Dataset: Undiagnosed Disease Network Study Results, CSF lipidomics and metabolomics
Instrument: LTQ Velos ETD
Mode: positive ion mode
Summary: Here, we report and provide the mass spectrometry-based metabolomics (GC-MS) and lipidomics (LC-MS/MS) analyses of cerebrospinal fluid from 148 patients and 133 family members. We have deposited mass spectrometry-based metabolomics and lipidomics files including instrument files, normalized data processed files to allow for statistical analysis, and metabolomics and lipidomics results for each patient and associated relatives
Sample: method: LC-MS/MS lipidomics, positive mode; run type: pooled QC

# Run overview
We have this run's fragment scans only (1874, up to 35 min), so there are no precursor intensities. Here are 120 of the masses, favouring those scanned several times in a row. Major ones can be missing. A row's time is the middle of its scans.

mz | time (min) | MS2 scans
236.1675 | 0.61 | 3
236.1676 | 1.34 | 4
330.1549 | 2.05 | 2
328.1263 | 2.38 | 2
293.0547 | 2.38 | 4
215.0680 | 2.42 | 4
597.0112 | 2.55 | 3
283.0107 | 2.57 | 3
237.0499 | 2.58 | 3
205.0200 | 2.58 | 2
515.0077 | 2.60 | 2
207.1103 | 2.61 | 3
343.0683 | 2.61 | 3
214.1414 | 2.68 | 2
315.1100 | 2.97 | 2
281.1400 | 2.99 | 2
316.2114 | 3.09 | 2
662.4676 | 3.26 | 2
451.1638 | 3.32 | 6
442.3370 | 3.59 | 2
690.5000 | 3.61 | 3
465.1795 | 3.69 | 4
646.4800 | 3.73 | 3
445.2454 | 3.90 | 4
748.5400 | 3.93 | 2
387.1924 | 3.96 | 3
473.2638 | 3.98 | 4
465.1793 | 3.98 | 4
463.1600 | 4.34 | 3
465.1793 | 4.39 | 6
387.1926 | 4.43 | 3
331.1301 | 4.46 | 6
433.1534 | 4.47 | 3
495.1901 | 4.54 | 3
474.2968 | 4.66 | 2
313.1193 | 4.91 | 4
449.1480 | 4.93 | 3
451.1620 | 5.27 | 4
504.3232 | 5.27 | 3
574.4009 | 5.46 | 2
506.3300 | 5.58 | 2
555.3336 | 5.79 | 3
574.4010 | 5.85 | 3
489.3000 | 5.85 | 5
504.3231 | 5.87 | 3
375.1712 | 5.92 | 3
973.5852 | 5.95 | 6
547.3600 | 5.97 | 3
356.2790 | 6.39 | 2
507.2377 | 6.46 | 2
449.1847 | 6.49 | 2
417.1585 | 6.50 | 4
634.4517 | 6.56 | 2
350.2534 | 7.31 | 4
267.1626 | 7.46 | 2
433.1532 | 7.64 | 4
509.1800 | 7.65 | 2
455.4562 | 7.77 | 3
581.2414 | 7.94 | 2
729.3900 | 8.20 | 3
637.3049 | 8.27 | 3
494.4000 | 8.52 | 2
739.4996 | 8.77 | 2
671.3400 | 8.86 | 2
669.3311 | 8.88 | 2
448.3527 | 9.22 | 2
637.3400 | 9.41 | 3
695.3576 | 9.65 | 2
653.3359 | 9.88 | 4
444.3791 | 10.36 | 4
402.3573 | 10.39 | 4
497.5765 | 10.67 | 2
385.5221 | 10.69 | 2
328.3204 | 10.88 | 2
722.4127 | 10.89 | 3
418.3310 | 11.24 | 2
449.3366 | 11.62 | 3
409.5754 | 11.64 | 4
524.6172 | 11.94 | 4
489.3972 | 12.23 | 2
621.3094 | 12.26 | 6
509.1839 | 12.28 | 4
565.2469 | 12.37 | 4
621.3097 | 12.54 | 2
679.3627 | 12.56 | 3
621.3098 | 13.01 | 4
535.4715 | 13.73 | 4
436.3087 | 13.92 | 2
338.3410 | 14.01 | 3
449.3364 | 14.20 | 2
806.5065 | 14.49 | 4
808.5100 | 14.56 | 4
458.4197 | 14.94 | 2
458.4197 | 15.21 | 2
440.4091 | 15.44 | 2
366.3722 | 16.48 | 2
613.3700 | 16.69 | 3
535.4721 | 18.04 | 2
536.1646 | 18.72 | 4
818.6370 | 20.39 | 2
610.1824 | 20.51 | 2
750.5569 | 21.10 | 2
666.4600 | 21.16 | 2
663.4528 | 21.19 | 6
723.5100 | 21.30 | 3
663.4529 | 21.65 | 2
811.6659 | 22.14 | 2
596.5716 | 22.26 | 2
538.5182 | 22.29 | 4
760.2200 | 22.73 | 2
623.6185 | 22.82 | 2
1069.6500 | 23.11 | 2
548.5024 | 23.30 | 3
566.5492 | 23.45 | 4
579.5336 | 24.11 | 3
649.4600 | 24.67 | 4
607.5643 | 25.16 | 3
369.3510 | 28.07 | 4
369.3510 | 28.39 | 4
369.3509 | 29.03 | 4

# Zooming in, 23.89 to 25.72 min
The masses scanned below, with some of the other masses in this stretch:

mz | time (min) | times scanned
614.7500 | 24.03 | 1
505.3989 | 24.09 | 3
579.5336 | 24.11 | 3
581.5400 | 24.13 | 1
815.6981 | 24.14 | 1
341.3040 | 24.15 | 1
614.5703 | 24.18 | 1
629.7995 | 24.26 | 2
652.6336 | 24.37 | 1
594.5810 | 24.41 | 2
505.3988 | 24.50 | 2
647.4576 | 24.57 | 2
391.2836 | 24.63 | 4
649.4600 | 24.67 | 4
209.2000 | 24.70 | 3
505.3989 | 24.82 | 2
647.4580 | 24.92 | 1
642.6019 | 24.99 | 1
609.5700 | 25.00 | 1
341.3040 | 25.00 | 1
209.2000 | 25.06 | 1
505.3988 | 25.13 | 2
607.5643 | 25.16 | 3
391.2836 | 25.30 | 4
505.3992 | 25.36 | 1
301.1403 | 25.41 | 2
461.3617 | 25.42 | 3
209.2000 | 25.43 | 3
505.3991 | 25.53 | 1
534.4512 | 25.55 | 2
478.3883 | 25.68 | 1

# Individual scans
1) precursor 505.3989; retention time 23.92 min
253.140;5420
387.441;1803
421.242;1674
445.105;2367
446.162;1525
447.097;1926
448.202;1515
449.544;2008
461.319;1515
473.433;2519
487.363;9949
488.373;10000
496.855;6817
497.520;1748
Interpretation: Best ion formula, uncertain: C30H53N2O4+. This scan alone may not settle the call.

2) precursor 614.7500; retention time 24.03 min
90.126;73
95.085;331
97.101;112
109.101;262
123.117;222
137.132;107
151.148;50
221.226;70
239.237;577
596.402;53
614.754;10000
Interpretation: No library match. Formula: undetermined. By mass alone: 151.148 C11H19+, 137.132 C10H17+, 123.117 C9H15+, 109.101 C8H13+, 97.101 C7H13+, 95.085 C7H11+.

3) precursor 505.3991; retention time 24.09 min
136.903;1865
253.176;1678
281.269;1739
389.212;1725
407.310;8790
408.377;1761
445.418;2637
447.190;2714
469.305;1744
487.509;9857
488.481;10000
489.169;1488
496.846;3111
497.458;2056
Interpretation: Best ion formula, uncertain: C30H53N2O4+. This scan alone may not settle the call. Much of the strong signal is not assigned to this ion.

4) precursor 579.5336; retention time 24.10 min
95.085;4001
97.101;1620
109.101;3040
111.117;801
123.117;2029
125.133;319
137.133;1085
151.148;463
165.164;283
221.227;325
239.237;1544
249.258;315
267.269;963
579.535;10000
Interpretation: Best ion formula, uncertain: C37H71O4+.
Assigned peaks:
- 95.085 C7H11+
- 97.101 C7H13+
- 109.101 C8H13+
- 111.117 C8H15+
- 123.117 C9H15+
- 125.133 C9H17+
- 137.133 C10H17+
- 151.148 C11H19+
- 165.164 C12H21+
- 221.227 C16H29+
- 239.237 C16H31O+
- 249.258 C18H33+
- 267.269 C18H35O+
- 579.535 C37H71O4+ (precursor)

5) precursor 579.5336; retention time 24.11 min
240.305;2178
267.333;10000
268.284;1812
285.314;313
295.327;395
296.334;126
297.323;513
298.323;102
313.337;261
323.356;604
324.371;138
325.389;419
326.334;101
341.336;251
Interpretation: Composition C37H71O4+; not identified further. This scan alone may not settle the call. Much of the strong signal is not assigned to this ion.

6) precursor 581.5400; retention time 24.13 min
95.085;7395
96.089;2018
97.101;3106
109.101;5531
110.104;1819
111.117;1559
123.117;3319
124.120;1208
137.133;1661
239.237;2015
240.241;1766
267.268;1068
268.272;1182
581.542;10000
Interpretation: Best ion formula, uncertain: C37H71O4+. What was isolated is the M+2 isotope of that ion. Confidence 0.60.

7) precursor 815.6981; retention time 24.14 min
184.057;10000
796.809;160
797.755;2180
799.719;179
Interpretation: Composition C47H96N2O6P+; not identified further. This scan alone may not settle the call. Much of the strong signal is not assigned to this ion.

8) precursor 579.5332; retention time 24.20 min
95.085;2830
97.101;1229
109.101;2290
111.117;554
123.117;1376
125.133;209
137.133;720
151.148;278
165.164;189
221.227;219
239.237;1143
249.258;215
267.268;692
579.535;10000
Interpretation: Best ion formula, uncertain: C37H71O4+.
Assigned peaks:
- 95.085 C7H11+
- 97.101 C7H13+
- 109.101 C8H13+
- 111.117 C8H15+
- 123.117 C9H15+
- 125.133 C9H17+
- 137.133 C10H17+
- 151.148 C11H19+
- 165.164 C12H21+
- 221.227 C16H29+
- 239.237 C16H31O+
- 249.258 C18H33+
- 267.268 C18H35O+
- 579.535 C37H71O4+ (precursor)

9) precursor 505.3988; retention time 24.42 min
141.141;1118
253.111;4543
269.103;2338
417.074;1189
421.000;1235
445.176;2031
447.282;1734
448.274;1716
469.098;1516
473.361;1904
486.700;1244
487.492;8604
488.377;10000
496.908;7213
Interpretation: Best ion formula, uncertain: C30H53N2O4+. This scan alone may not settle the call.

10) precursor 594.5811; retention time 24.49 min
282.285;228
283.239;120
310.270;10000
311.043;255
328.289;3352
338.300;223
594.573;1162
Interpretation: Composition C38H76NO3+; not identified further. This scan alone may not settle the call. Much of the strong signal is not assigned to this ion.

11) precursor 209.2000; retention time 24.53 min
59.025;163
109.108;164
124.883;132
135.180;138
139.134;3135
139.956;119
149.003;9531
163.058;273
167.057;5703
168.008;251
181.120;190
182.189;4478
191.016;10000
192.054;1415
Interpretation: Best ion formula, uncertain: C13H25N2+. This scan alone may not settle the call. Much of the strong signal is not assigned to this ion.

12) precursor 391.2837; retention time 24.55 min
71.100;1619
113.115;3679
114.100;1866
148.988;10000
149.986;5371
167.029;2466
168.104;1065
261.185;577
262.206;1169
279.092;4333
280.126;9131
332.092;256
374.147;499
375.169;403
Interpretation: Best ion formula, uncertain: C24H39O4+. This scan alone may not settle the call. Much of the strong signal is not assigned to this ion.

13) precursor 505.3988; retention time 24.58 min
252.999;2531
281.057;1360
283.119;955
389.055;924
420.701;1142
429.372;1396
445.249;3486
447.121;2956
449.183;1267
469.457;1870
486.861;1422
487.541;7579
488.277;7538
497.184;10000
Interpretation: Best ion formula, uncertain: C30H53N2O4+. This scan alone may not settle the call. Much of the strong signal is not assigned to this ion.

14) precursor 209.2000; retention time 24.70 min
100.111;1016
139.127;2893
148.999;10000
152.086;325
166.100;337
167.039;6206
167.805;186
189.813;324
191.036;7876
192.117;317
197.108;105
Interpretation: Composition C13H25N2+; not identified further. This scan alone may not settle the call. Much of the strong signal is not assigned to this ion.

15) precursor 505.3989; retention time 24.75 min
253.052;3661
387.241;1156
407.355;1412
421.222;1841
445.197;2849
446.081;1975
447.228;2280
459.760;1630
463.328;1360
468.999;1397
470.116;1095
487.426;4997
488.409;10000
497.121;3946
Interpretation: Best ion formula, uncertain: C30H53N2O4+. This scan alone may not settle the call. Much of the strong signal is not assigned to this ion.

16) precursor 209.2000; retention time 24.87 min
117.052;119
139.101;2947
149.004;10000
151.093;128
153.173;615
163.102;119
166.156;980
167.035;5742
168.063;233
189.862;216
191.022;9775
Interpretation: Best ion formula, uncertain: C13H25N2+. This scan alone may not settle the call. Much of the strong signal is not assigned to this ion.

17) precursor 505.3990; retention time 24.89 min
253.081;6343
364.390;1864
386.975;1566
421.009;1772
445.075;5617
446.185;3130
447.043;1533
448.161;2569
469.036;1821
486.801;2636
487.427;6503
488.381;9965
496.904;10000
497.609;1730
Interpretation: Best ion formula, uncertain: C30H53N2O4+. This scan alone may not settle the call. Much of the strong signal is not assigned to this ion.

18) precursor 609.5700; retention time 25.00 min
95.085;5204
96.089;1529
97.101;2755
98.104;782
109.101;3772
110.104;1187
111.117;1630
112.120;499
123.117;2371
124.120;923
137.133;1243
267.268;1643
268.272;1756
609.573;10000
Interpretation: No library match. Formula: undetermined. By mass alone: 137.133 C10H17+, 123.117 C9H15+, 111.117 C8H15+, 109.101 C8H13+, 97.101 C7H13+.

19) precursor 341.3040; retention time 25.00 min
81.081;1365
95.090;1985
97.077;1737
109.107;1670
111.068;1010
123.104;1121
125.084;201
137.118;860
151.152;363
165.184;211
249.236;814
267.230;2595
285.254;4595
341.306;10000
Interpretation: Best ion formula, uncertain: C21H41O3+. This scan alone may not settle the call. Much of the strong signal is not assigned to this ion.

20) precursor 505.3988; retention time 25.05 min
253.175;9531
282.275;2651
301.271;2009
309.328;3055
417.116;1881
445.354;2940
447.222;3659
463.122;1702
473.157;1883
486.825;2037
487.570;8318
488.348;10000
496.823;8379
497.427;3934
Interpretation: Best ion formula, uncertain: C30H53N2O4+. This scan alone may not settle the call.

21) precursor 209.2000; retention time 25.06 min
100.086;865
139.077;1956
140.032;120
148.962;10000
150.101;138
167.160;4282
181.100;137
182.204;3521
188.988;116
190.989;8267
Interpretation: Best ion formula, uncertain: C13H25N2+. This scan alone may not settle the call. Much of the strong signal is not assigned to this ion.

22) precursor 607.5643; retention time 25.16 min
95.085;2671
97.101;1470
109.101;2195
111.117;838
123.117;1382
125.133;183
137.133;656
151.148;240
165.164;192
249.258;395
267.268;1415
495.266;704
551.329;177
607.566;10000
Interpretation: Composition C39H75O4+; not identified further. Confidence 1.00.
Assigned peaks:
- 95.085 C7H11+
- 97.101 C7H13+
- 109.101 C8H13+
- 111.117 C8H15+
- 123.117 C9H15+
- 125.133 C9H17+
- 137.133 C10H17+
- 151.148 C11H19+
- 165.164 C12H21+
- 249.258 C18H33+
- 267.268 C18H35O+
- 607.566 C39H75O4+ (precursor)

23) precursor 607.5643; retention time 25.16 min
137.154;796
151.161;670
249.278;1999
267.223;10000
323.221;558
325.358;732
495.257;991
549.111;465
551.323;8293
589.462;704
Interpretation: Composition C39H75O4+; not identified further. This scan alone may not settle the call.

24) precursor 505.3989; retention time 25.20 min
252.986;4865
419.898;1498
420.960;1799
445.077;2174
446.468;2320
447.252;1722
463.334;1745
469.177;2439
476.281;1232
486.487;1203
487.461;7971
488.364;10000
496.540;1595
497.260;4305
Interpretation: Best ion formula, uncertain: C30H53N2O4+. This scan alone may not settle the call.

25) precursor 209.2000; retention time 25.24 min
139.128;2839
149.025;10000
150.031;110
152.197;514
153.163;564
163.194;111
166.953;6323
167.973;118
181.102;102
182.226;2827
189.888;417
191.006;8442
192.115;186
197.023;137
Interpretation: Best ion formula, uncertain: C13H25N2+. This scan alone may not settle the call. Much of the strong signal is not assigned to this ion.

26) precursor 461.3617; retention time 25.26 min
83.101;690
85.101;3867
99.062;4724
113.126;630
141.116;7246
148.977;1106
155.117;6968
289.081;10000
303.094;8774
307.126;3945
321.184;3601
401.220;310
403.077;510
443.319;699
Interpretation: Composition C29H49O4+; not identified further. This scan alone may not settle the call. Much of the strong signal is not assigned to this ion.

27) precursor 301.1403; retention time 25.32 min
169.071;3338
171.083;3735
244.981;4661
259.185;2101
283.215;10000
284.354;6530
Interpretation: Best ion formula, uncertain: C16H22NaO4+. This scan alone may not settle the call.

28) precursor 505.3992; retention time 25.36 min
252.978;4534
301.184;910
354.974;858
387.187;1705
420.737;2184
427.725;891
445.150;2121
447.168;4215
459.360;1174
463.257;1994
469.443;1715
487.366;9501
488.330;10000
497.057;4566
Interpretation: Best ion formula, uncertain: C30H53N2O4+. This scan alone may not settle the call.

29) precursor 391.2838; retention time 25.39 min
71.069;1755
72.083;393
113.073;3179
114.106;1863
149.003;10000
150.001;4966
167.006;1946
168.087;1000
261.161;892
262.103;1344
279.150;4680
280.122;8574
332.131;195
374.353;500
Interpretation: Best ion formula, uncertain: C24H39O4+. This scan alone may not settle the call. Much of the strong signal is not assigned to this ion.

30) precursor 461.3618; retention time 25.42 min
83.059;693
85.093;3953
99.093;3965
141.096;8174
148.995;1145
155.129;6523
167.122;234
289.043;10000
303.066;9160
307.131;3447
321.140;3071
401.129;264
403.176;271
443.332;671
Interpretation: Composition C29H49O4+; not identified further. This scan alone may not settle the call. Much of the strong signal is not assigned to this ion.

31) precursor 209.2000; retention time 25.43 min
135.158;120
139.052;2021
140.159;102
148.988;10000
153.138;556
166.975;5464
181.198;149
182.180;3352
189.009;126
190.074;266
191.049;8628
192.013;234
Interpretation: Best ion formula, uncertain: C13H25N2+. This scan alone may not settle the call. Much of the strong signal is not assigned to this ion.

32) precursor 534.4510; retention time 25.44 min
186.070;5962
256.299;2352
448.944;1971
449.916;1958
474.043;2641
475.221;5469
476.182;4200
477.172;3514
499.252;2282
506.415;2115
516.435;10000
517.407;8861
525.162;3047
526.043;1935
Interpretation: Best ion formula, uncertain: C33H60NO4+. This scan alone may not settle the call.

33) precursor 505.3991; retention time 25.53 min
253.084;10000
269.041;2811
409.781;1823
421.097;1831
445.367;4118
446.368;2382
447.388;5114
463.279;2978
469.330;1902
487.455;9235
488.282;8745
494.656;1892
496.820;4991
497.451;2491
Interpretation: Best ion formula, uncertain: C30H53N2O4+. This scan alone may not settle the call.

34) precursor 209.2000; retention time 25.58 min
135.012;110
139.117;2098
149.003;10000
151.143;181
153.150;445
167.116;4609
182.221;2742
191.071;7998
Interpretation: Best ion formula, uncertain: C13H25N2+. This scan alone may not settle the call. Much of the strong signal is not assigned to this ion.

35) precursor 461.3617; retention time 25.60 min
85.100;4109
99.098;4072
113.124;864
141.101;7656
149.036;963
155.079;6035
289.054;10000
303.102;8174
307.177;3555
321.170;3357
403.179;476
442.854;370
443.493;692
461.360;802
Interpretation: Best ion formula, uncertain: C29H49O4+. This scan alone may not settle the call. Much of the strong signal is not assigned to this ion.

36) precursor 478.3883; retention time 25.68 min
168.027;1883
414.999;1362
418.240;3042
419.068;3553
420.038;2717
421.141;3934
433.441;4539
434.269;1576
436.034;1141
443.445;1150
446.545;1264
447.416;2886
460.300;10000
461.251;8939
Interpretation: Best ion formula, uncertain: C29H52NO4+. This scan alone may not settle the call. Much of the strong signal is not assigned to this ion.

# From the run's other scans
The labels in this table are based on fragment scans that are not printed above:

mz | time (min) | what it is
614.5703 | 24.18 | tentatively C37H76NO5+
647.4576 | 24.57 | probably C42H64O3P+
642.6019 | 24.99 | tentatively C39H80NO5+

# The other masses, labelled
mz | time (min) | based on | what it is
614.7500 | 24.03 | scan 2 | no label
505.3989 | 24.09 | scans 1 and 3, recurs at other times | tentatively C30H53N2O4+ (perhaps background, or a peak's tail)
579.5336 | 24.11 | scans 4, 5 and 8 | tentatively C37H71O4+
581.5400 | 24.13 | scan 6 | perhaps an isotope peak of C37H71O4+
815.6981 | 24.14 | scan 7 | probably C47H96N2O6P+ (the spectrum may be mixed)
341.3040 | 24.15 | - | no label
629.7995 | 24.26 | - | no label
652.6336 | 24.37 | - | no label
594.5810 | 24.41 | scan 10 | probably C38H76NO3+ (the spectrum may be mixed)
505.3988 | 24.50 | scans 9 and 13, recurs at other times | tentatively C30H53N2O4+ (perhaps background, or a peak's tail)
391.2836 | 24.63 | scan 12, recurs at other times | tentatively C24H39O4+ (the spectrum may be mixed) (perhaps background, or a peak's tail)
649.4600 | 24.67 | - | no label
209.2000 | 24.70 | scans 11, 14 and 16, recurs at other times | tentatively C13H25N2+ (the spectrum may be mixed) (perhaps background, or a peak's tail)
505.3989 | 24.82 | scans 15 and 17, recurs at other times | tentatively C30H53N2O4+ (the spectrum may be mixed) (perhaps background, or a peak's tail)
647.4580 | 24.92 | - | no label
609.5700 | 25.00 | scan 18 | no label
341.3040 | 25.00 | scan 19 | tentatively C21H41O3+ (the spectrum may be mixed)
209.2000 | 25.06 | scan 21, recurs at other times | tentatively C13H25N2+ (the spectrum may be mixed) (perhaps background, or a peak's tail)
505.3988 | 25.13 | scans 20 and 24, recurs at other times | tentatively C30H53N2O4+ (perhaps background, or a peak's tail)
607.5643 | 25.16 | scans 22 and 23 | C39H75O4+
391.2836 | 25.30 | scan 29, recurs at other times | tentatively C24H39O4+ (the spectrum may be mixed) (perhaps background, or a peak's tail)
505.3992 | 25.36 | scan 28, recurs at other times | tentatively C30H53N2O4+ (perhaps background, or a peak's tail)
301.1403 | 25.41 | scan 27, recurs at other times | tentatively C16H22NaO4+ (perhaps background, or a peak's tail)
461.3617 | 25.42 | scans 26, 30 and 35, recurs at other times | probably C29H49O4+ (the spectrum may be mixed) (perhaps background, or a peak's tail)
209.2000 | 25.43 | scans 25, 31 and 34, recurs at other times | tentatively C13H25N2+ (the spectrum may be mixed) (perhaps background, or a peak's tail)
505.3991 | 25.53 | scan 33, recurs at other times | tentatively C30H53N2O4+ (perhaps background, or a peak's tail)
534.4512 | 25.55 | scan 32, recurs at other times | tentatively C33H60NO4+ (perhaps background, or a peak's tail)
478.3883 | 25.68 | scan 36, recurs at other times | tentatively C29H52NO4+ (the spectrum may be mixed) (perhaps background, or a peak's tail)